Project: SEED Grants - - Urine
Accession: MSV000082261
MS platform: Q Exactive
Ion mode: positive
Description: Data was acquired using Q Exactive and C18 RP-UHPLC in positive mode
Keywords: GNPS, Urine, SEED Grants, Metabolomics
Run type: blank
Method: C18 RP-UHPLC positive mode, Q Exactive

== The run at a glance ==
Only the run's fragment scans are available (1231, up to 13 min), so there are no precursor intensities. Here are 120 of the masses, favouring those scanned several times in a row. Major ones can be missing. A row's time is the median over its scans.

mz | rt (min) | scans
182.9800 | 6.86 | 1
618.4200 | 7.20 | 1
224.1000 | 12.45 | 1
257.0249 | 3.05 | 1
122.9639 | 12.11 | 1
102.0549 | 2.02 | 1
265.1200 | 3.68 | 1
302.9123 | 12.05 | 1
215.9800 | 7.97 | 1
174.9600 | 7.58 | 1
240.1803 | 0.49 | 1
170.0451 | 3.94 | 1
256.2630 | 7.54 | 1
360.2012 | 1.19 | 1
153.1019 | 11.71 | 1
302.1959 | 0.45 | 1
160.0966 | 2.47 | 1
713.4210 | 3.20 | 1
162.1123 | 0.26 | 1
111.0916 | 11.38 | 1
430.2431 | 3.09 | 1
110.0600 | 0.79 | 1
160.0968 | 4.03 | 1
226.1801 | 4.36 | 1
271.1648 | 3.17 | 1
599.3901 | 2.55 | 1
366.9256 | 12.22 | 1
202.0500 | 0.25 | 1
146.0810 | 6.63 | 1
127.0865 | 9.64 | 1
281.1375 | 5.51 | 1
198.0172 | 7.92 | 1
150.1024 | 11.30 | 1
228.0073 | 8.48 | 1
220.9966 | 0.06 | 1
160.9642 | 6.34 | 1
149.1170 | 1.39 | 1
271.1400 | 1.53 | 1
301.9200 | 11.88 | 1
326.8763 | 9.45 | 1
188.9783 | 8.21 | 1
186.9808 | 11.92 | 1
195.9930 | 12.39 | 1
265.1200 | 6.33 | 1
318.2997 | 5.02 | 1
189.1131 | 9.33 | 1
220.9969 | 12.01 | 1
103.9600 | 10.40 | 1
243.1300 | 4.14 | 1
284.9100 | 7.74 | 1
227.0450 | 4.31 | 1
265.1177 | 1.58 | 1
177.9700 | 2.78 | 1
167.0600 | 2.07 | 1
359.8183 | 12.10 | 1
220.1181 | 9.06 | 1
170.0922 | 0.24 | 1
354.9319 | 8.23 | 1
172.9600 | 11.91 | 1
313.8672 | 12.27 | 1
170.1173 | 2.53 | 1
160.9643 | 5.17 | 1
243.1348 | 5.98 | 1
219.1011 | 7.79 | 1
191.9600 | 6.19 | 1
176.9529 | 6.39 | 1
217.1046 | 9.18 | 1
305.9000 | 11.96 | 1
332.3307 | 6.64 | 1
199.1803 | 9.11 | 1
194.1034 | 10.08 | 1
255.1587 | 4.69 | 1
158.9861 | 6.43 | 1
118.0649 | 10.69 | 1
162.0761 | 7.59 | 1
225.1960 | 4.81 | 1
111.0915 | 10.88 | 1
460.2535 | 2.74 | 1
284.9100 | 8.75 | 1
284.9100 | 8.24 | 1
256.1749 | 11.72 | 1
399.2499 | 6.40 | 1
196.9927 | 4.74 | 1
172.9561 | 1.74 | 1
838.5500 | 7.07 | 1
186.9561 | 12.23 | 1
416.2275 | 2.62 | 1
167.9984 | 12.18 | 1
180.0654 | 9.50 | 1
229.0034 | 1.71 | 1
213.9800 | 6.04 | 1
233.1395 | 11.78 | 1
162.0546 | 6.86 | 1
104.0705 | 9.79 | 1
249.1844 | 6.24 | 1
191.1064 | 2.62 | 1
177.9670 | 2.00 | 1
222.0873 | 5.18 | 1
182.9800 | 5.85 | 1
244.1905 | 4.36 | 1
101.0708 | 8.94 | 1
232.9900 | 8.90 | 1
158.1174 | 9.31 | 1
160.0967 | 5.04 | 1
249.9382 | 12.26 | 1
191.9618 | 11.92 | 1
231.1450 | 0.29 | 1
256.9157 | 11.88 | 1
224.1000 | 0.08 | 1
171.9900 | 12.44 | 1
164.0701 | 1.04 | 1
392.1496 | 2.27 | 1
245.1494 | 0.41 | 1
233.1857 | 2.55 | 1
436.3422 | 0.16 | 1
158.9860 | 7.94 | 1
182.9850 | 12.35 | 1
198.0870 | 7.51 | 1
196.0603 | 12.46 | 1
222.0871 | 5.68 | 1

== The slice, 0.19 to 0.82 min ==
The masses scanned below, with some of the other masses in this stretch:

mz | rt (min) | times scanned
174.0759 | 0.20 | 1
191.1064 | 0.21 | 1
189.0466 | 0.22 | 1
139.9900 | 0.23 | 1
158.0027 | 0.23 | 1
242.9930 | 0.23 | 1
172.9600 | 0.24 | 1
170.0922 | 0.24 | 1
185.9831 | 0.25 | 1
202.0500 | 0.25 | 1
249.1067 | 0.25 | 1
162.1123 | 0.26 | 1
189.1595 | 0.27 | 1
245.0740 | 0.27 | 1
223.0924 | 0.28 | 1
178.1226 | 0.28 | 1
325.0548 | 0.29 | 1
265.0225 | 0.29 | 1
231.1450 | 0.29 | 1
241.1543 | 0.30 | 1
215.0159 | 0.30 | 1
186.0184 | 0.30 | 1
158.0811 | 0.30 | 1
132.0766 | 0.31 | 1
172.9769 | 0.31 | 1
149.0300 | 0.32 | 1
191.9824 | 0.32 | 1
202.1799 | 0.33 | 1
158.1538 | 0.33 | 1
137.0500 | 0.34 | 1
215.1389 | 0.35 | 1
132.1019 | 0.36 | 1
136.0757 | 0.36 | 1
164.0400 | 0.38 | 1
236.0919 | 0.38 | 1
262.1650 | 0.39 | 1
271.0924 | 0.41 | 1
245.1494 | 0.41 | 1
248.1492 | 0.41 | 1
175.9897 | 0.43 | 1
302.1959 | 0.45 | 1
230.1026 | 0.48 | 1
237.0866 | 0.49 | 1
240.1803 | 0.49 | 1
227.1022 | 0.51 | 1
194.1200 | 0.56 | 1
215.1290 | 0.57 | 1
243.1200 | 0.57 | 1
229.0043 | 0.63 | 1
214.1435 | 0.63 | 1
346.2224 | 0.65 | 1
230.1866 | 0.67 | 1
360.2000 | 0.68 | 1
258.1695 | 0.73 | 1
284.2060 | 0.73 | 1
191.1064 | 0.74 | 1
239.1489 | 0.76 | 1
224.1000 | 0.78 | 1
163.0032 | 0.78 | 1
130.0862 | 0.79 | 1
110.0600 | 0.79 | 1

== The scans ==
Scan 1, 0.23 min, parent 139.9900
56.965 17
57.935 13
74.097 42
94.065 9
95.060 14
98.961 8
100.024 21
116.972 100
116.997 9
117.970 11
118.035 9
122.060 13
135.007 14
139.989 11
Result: Likely inorganic or metal-containing ion.

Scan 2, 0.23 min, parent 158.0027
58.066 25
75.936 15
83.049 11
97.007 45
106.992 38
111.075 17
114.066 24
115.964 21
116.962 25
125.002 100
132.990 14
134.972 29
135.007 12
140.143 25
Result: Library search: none. No confident formula.

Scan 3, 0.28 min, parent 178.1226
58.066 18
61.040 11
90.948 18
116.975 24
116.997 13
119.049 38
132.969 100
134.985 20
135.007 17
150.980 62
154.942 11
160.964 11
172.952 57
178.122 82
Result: Ion formula probably C11H16NO+. Much of the strong signal is not assigned to this ion.

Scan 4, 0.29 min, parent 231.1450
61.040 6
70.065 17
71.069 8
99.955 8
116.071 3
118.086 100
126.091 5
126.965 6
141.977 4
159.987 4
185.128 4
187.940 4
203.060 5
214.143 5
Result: Ion formula probably C9H19N4O3+. Likely class: Carboxylic acids and derivatives.
Possible structures for C9H19N4O3 [M]+ (probability): C[N+](C)(C)CC(=O)OCCOCCN=[N+]=[N-] (in silico) (16%); none of these (84%)
Annotated peaks: 70.065: C4H8N+ (loss of C5H11N3O3); 118.086: C5H12NO2+ (loss of C4H7N3O); 126.091: C7H12NO+ (loss of C2H7N3O2)

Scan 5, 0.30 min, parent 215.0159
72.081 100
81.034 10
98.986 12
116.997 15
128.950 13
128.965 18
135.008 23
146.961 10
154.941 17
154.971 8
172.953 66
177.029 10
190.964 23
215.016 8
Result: Ion formula probably C6H8NaO7+. This spectrum alone may not be enough to confirm it. Much of the strong signal is not assigned to this ion.

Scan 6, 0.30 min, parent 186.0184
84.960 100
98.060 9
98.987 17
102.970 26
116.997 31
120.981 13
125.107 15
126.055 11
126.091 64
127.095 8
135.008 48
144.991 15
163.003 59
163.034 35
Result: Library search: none. No confident formula.

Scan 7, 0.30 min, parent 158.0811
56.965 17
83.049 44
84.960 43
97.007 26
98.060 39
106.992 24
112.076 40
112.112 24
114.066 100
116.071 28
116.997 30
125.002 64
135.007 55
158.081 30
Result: Likely formula C7H11NO3 ([M+H]+, ion C7H12NO3+).

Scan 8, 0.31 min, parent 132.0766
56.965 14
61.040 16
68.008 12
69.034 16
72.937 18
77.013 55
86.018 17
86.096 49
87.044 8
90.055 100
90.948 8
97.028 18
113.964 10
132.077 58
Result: The ion is C4H10N3O2+. This scan alone may not settle the call.

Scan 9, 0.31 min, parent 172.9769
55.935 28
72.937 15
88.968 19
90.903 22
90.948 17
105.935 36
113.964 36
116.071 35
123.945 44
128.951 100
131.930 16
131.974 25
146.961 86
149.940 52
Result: Likely inorganic or metal-containing ion.

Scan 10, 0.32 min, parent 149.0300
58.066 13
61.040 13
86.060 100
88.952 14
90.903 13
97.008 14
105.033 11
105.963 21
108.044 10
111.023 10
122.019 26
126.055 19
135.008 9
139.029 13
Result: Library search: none. No confident formula. Precursor loses HCN to 122.019.

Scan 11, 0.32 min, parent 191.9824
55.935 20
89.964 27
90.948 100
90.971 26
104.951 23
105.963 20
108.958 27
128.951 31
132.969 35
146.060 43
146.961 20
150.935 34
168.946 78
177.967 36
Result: Likely inorganic or metal-containing ion.

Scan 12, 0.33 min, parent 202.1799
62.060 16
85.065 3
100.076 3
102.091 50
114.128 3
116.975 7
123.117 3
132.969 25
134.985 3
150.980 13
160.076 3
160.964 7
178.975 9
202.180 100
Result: [M+H]+ of C11H23NO2; best candidate, uncertain: 4-Hydroxy-1-(2-hydroxyethyl)-2,2,6,6-tetramethylpiperidine, CC1(C)CC(O)CC(C)(C)N1CCO.
Possible structures for C11H23NO2 [M+H]+ (probability): 4-Hydroxy-1-(2-hydroxyethyl)-2,2,6,6-tetramethylpiperidine, CC1(C)CC(O)CC(C)(C)N1CCO (58%); 1-hydroxy-2,2,6-trimethyl-6-propylpiperidin-4-ol, CCCC1(C)CC(O)CC(C)(C)N1O (7%); 1-(2-hydroxyethyl)-2,2,5,5-tetramethylpiperidin-4-ol, CC1(C)CN(CCO)C(C)(C)CC1O (6%); 2,2-diethyl-1-hydroxy-6,6-dimethylpiperidin-4-ol, CCC1(CC)CC(O)CC(C)(C)N1O (3%); none of these (26%)
Annotated peaks: 62.060: C2H8NO+ (loss of C9H16O); 85.065: C5H9O+ (loss of C6H15NO); 100.076: C5H10NO+ (loss of C6H14O); 102.091: C5H12NO+ (loss of C6H12O); 114.128: C7H16N+ (loss of C4H8O2); 123.117: C9H15+; 202.180: precursor

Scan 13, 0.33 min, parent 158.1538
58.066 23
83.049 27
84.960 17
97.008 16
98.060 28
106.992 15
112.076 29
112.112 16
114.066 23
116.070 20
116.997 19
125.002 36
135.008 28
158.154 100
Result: Ion formula probably C9H20NO+. Much of the strong signal is not assigned to this ion.

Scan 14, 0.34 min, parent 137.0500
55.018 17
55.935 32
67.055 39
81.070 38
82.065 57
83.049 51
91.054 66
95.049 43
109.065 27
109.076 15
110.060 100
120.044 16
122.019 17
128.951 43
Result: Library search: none. No confident formula.

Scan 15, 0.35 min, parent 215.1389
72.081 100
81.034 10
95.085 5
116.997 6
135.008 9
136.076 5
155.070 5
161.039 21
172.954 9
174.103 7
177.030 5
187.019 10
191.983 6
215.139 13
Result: Likely formula C10H18N2O3 ([M+H]+, ion C10H19N2O3+).
Annotated peaks: 72.081: C4H10N+ (loss of C6H9NO3); 81.034: C5H5O+ (loss of C5H14N2O2); 95.085: C7H11+ (loss of C3H8N2O3); 136.076: C8H10NO+; 155.070: C8H11O3+ (loss of C2H8N2); 215.139: precursor

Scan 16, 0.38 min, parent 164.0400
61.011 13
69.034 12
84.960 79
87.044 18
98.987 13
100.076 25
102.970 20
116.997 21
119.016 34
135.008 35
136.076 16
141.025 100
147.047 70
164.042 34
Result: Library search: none. No confident formula.

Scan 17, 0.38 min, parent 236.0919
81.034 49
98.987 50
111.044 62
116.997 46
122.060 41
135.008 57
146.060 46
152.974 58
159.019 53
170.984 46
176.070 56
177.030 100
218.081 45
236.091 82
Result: Probably not a sample metabolite as such: calcium adduct ion, CaC6H18N3O4+.

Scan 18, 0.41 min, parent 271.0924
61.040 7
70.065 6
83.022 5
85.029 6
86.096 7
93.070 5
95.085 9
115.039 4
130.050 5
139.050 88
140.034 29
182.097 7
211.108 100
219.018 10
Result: Likely formula C11H14N2O6 ([M+H]+, ion C11H15N2O6+). This scan alone may not settle the call.
Possible structures for C11H14N2O6 [M+H]+ (probability): 1 Beta-ribofuranosylpyridin-4-one 3-carboxamide, NC(=O)c1cn(C2OC(CO)C(O)C2O)ccc1=O (11%); NC(=O)c1cccn(C2OC(CO)C(O)C2O)c1=O (5%); none of these (84%)
Annotated peaks: 70.065: C4H8N+; 85.029: C4H5O2+ (loss of C7H10N2O4); 86.096: C5H12N+ (loss of C6H3NO6); 93.070: C7H9+ (loss of C4H6N2O6); 95.085: C7H11+ (loss of C4H4N2O6); 115.039: C5H7O3+ (loss of C6H8N2O3); 130.050: C5H8NO3+ (loss of C6H7NO3); 139.050: C6H7N2O2+ (loss of C5H8O4); 140.034: C6H6NO3+ (loss of C5H9NO3)

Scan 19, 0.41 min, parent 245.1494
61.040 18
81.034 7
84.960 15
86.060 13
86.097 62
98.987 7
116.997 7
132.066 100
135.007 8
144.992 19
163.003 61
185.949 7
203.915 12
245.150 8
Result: Tentatively CC(C)CC(N)C(=O)N1CC(O)CC1C(=O)O or a related isomer (C11H20N2O4, [M+H]+). Likely class: Carboxylic acids and derivatives. This scan alone may not settle the call.
Annotated peaks: 81.034: C5H5O+ (loss of C6H16N2O3); 86.060: C4H8NO+ (loss of C7H13NO3); 86.097: C5H12N+ (loss of C6H9NO4); 132.066: C5H10NO3+ (loss of C6H11NO); 245.150: precursor

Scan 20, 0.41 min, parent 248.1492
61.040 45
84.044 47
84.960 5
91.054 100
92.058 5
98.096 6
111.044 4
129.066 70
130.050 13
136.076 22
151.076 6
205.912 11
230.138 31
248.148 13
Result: A weak lead: CAR 4:0;O, C11H21NO5, [M+H]+. This scan alone may not settle the call.
Annotated peaks: 84.044: C4H6NO+ (loss of C7H16O4); 91.054: C7H7+; 98.096: C6H12N+ (loss of C5H10O5); 130.050: C5H8NO3+ (loss of C6H14O2); 136.076: C8H10NO+; 151.076: C9H11O2+; 230.138: C11H20NO4+ (loss of H2O); 248.148: precursor

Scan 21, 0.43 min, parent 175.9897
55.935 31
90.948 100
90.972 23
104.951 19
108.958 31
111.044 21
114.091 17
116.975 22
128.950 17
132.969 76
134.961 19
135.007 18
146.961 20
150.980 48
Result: Probably not a sample metabolite as such: iron adduct ion, FeC6H9ONa+.

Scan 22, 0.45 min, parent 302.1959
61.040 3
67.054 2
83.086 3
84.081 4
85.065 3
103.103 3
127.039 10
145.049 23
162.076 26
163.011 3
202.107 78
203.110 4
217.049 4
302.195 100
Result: Likely CC1(C)CC(O)CC(C)(C)N1CCOC(=O)CCC(=O)O (C15H27NO5, [M+H]+).
Possible structures for C15H27NO5 [M+H]+ (probability): CC1(C)CC(O)CC(C)(C)N1CCOC(=O)CCC(=O)O (71%); none of these (29%)
Annotated peaks: 84.081: C5H10N+ tetrahydropyridinium (piperidine type); 127.039: C6H7O3+ (loss of C9H21NO2); 145.049: C6H9O4+ (piece *CCOC(=O)CCC(=O)O); 162.076: C6H12NO4+ (loss of C9H16O); 202.107: C9H16NO4+ (loss of C6H12O); 302.195: precursor

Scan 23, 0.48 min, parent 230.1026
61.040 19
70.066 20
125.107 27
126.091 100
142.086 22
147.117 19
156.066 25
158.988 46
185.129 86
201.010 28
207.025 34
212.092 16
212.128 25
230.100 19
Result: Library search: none. No confident formula. Precursor loses H2O to 212.092. Low-mass fragments fit 156.066 C7H10NO3+, 142.086 C7H12NO2+, 126.091 C7H12NO+, 125.107 C7H13N2+, 70.066 C4H8N+.

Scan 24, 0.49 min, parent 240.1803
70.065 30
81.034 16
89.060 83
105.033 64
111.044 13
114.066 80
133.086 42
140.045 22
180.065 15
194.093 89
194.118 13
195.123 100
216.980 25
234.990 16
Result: The ion is C10H26NO5+. This scan alone may not settle the call.

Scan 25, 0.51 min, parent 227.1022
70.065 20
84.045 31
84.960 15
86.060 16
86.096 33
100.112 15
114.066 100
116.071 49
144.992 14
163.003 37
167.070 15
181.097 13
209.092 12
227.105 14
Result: Likely formula C10H14N2O4 ([M+H]+, ion C10H15N2O4+).

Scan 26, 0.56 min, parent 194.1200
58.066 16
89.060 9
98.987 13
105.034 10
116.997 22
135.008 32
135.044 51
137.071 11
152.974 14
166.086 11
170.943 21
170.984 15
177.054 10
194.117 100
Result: Likely formula C11H15NO2 ([M+H]+, ion C11H16NO2+).

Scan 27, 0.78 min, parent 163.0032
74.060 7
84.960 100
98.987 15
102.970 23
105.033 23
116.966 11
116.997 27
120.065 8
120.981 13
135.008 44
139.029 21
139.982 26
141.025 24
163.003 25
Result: Probably not a sample metabolite as such: calcium adduct ion, CaC3H6N3ONa+.

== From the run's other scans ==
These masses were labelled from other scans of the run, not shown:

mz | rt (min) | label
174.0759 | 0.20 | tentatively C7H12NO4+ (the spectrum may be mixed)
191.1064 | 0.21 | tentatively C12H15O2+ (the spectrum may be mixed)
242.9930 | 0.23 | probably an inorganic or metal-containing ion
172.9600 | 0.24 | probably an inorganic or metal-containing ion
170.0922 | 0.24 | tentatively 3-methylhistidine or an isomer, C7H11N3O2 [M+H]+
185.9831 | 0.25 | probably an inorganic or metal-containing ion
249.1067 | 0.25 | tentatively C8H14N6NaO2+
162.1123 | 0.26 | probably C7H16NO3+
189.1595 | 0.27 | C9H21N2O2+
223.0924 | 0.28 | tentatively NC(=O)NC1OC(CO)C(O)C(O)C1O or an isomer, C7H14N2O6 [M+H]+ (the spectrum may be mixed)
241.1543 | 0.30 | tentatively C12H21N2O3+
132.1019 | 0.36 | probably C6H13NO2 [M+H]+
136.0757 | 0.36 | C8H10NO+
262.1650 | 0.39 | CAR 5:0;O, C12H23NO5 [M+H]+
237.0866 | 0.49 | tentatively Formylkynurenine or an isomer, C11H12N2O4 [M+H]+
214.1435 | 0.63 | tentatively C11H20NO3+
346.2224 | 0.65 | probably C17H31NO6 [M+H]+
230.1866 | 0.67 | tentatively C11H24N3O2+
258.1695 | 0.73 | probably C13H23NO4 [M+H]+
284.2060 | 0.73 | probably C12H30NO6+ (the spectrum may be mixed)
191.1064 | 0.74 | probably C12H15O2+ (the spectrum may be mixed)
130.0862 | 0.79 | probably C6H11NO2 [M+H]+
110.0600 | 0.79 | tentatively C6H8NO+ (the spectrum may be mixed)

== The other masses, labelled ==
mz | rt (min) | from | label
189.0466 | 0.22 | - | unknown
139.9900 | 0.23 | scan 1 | probably an inorganic or metal-containing ion
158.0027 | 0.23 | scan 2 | unknown
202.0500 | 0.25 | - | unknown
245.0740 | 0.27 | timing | probably [M+Na]+ of the molecule that gives 223.0924 (tentatively NC(=O)NC1OC(CO)C(O)C(O)C1O or an isomer)
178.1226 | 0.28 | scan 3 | tentatively C11H16NO+ (the spectrum may be mixed)
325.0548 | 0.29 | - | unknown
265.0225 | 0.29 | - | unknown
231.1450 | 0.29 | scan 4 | tentatively C9H19N4O3+
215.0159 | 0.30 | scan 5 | tentatively C6H8NaO7+ (the spectrum may be mixed)
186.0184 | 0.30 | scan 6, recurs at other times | unknown (perhaps background, or a peak's tail)
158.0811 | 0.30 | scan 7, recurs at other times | probably C7H11NO3 [M+H]+ (perhaps background, or a peak's tail)
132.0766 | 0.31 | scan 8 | probably C4H10N3O2+
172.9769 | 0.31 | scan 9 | probably an inorganic or metal-containing ion
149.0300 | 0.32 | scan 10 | unknown
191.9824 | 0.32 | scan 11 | probably an inorganic or metal-containing ion
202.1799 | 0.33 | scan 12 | tentatively 4-Hydroxy-1-(2-hydroxyethyl)-2,2,6,6-tetramethylpiperidine, C11H23NO2 [M+H]+, usually a lab contaminant
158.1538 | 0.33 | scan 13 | tentatively C9H20NO+ (the spectrum may be mixed)
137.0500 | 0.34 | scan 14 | unknown
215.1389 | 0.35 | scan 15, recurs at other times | probably C10H18N2O3 [M+H]+ (perhaps background, or a peak's tail)
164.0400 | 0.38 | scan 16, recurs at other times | unknown (perhaps background, or a peak's tail)
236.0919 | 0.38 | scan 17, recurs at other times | probably a calcium adduct ion (perhaps background, or a peak's tail)
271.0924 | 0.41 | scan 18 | probably C11H14N2O6 [M+H]+
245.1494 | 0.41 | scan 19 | tentatively CC(C)CC(N)C(=O)N1CC(O)CC1C(=O)O or an isomer, C11H20N2O4 [M+H]+
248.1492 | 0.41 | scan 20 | tentatively CAR 4:0;O, C11H21NO5 [M+H]+
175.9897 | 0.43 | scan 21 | probably an iron adduct ion
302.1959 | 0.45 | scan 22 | likely CC1(C)CC(O)CC(C)(C)N1CCOC(=O)CCC(=O)O, C15H27NO5 [M+H]+, usually a lab contaminant
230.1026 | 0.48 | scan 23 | unknown
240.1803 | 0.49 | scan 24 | probably C10H26NO5+
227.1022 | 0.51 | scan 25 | probably C10H14N2O4 [M+H]+
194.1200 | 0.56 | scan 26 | probably C11H15NO2 [M+H]+
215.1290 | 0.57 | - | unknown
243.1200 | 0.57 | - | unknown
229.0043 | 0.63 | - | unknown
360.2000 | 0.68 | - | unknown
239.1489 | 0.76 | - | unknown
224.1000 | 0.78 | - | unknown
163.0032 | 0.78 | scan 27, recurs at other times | probably a calcium adduct ion (perhaps background, or a peak's tail)

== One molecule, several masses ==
- At 0.28 min, 2 masses probably come from one molecule, tentatively NC(=O)NC1OC(CO)C(O)C(O)C1O or an isomer (C7H14N2O6): 223.0924 [M+H]+ and 245.0740 [M+Na]+.